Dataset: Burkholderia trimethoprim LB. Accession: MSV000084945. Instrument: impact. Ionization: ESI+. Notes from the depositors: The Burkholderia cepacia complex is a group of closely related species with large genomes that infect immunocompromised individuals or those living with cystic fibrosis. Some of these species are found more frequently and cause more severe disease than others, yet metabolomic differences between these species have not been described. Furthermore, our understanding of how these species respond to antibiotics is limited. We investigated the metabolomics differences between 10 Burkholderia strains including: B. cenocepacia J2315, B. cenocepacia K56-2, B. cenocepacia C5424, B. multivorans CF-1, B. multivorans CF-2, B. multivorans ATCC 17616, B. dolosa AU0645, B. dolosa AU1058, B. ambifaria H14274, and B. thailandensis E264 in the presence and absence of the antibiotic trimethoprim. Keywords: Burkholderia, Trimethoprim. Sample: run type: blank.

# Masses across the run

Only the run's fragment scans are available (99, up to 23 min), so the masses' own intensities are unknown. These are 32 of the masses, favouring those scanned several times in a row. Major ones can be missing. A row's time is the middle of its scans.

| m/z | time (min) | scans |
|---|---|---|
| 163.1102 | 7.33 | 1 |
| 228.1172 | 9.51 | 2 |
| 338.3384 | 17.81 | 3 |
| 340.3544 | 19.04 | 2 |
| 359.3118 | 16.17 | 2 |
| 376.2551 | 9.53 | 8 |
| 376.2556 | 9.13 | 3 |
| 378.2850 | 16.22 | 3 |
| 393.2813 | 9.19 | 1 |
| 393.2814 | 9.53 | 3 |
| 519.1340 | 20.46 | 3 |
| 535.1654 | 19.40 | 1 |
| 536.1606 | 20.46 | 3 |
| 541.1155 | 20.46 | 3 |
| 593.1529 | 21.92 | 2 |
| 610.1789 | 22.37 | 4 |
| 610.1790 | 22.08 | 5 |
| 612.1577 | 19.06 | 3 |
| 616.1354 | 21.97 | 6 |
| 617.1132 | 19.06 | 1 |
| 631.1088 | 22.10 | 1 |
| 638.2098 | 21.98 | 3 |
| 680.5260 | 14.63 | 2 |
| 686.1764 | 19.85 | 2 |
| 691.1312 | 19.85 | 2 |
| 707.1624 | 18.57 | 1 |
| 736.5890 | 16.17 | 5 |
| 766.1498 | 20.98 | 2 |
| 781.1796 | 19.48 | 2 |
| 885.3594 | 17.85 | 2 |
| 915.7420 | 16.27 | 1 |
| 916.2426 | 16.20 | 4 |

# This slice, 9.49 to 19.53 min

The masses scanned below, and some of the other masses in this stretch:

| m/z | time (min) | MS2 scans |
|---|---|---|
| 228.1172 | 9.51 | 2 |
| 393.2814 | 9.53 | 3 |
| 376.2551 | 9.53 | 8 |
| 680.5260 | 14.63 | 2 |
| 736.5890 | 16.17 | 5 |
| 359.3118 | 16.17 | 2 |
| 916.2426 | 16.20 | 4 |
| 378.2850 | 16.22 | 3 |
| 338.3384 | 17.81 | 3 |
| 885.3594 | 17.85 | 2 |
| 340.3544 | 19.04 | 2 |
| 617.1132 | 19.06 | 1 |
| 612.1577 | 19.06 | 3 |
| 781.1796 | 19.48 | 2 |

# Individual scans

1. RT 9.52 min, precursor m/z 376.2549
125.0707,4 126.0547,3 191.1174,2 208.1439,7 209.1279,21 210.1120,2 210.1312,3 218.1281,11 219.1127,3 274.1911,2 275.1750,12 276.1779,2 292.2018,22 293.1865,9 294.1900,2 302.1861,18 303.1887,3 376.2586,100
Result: [M+H]+ of C21H33N3O3, probably CC(C)(C)C(=O)Nc1cc(NC(=O)C(C)(C)C)cc(NC(=O)C(C)(C)C)c1.
Peak formulas, by exact mass: m/z 125.0707 C6H9N2O+; m/z 126.0547 C6H8NO2+; m/z 191.1174 C11H15N2O+; m/z 208.1439 C11H18N3O+; m/z 209.1279 C11H17N2O2+; m/z 210.1120 C11H16NO3+; m/z 218.1281 C12H16N3O+; m/z 219.1127 C12H15N2O2+; m/z 274.1911 C16H24N3O+; m/z 275.1750 C16H23N2O2+; m/z 292.2018 C16H26N3O2+ (loss of C5H8O); m/z 293.1865 C16H25N2O3+ (loss of C5H9N); m/z 302.1861 C17H24N3O2+ (loss of C4H10O); m/z 376.2586 precursor
Structure candidates for C21H33N3O3 [M+H]+, most likely first: CC(C)(C)C(=O)Nc1cc(NC(=O)C(C)(C)C)cc(NC(=O)C(C)(C)C)c1 (0.71); none of these (0.29)

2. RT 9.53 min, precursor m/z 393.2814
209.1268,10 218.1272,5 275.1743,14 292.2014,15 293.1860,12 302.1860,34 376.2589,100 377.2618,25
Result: Elutes with scan 1, and the two masses fit one molecule, C21H33N3O3, as [M+H]+ there and [M+NH4]+ here. Tentatively CC(C)(C)C(=O)Nc1cc(NC(=O)C(C)(C)C)cc(NC(=O)C(C)(C)C)c1 (C21H33N3O3, [M+NH4]+).
Peak formulas, by exact mass: m/z 209.1268 C11H17N2O2+; m/z 218.1272 C12H16N3O+; m/z 275.1743 C16H23N2O2+; m/z 292.2014 C16H26N3O2+; m/z 293.1860 C16H25N2O3+; m/z 376.2589 C21H34N3O3+ (loss of NH3)
Structure candidates for C21H33N3O3 [M+NH4]+, most likely first: CC(C)(C)C(=O)Nc1cc(NC(=O)C(C)(C)C)cc(NC(=O)C(C)(C)C)c1 (0.67); N-[3,5-bis(2-methylbutanoylamino)phenyl]-2-methylbutanamide, CCC(C)C(=O)Nc1cc(NC(=O)C(C)CC)cc(NC(=O)C(C)CC)c1 (0.05); none of these (0.28)

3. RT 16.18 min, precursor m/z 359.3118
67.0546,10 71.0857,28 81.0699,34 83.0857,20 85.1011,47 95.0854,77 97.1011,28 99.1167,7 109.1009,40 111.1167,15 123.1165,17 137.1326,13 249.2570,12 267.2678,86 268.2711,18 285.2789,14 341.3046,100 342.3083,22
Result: Probably MG 18:0, C21H42O4, as [M+H]+.
Peak formulas, by exact mass: m/z 67.0546 C5H7+; m/z 71.0857 C5H11+; m/z 81.0699 C6H9+; m/z 83.0857 C6H11+; m/z 85.1011 C6H13+; m/z 95.0854 C7H11+; m/z 97.1011 C7H13+; m/z 99.1167 C7H15+; m/z 109.1009 C8H13+; m/z 111.1167 C8H15+; m/z 123.1165 C9H15+; m/z 137.1326 C10H17+; m/z 249.2570 C18H33+; m/z 267.2678 C18H35O+ (loss of C3H8O3); m/z 285.2789 C18H37O2+ (loss of C3H6O2); m/z 341.3046 C21H41O3+ (loss of H2O)

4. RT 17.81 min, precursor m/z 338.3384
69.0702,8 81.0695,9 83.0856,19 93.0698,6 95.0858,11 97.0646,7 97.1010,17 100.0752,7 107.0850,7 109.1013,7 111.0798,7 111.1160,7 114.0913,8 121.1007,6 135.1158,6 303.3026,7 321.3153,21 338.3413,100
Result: Likely formula C22H43NO ([M+H]+, ion C22H44NO+). Class: Fatty Acyls.
Peak formulas, by exact mass: m/z 69.0702 C5H9+; m/z 81.0695 C6H9+; m/z 83.0856 C6H11+; m/z 93.0698 C7H9+; m/z 95.0858 C7H11+; m/z 97.0646 C6H9O+; m/z 97.1010 C7H13+; m/z 100.0752 C5H10NO+; m/z 107.0850 C8H11+; m/z 109.1013 C8H13+; m/z 111.0798 C7H11O+; m/z 111.1160 C8H15+; m/z 114.0913 C6H12NO+; m/z 121.1007 C9H13+; m/z 135.1158 C10H15+; m/z 303.3026 C22H39+ (loss of H2O + NH3); m/z 321.3153 C22H41O+ (loss of NH3); m/z 338.3413 precursor

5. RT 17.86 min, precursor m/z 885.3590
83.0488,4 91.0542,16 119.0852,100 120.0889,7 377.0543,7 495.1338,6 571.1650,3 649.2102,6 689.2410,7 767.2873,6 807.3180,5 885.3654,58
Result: Tentative composition C53H59O8P2+. This scan alone may not settle the call.
Peak formulas, by exact mass: m/z 91.0542 C7H7+; m/z 119.0852 C9H11+; m/z 807.3180 C47H53O8P2+ (loss of C6H6); m/z 885.3654 precursor
Structure candidates for C53H58O8P2 [M+H]+, most likely first: CC(C)(c1ccccc1)c1ccc(OP2(=O)OCC3(CO2)COP(=O)(Oc2ccc(C(C)(C)c4ccccc4)cc2C(C)(C)c2ccccc2)OC3)c(C(C)(C)c2ccccc2)c1 (0.36); none of these (0.64)

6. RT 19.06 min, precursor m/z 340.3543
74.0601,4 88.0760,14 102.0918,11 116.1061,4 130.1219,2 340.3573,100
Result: Tentatively Docosanamide, CCCCCCCCCCCCCCCCCCCCCC(N)=O or a related isomer (C22H45NO, [M+H]+).
Peak formulas, by exact mass: m/z 74.0601 C3H8NO+; m/z 88.0760 C4H10NO+; m/z 102.0918 C5H12NO+; m/z 116.1061 C6H14NO+; m/z 130.1219 C7H16NO+; m/z 340.3573 precursor

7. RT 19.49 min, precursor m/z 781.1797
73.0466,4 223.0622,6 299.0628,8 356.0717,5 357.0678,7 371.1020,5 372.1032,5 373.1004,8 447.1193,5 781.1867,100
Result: Reads as siloxane background ion. This scan alone may not settle the call.

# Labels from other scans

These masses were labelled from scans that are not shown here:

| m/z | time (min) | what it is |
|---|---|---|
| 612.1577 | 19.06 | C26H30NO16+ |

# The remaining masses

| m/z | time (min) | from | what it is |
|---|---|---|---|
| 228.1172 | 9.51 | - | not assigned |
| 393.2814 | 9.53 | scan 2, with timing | probably [M+NH4]+ of the molecule that gives 376.2551 (C21H33N3O3), usually a lab contaminant |
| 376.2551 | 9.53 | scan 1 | likely CC(C)(C)C(=O)Nc1cc(NC(=O)C(C)(C)C)cc(NC(=O)C(C)(C)C)c1, C21H33N3O3 [M+H]+, usually a lab contaminant |
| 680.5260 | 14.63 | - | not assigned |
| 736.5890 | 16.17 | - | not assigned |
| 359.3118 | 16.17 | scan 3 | likely MG 18:0, C21H42O4 [M+H]+ |
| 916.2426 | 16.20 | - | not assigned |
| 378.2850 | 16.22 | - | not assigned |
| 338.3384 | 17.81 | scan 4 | probably C22H43NO [M+H]+ |
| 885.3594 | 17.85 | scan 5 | tentatively C53H59O8P2+ |
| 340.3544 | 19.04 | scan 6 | tentatively Docosanamide or an isomer, C22H45NO [M+H]+, usually a lab contaminant |
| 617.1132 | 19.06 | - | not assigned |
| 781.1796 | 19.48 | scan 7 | probably a siloxane background ion |

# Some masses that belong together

- At 9.53 min, 2 masses probably come from one molecule, likely CC(C)(C)C(=O)Nc1cc(NC(=O)C(C)(C)C)cc(NC(=O)C(C)(C)C)c1 (C21H33N3O3), usually a lab contaminant: 376.2551 [M+H]+ and 393.2814 [M+NH4]+.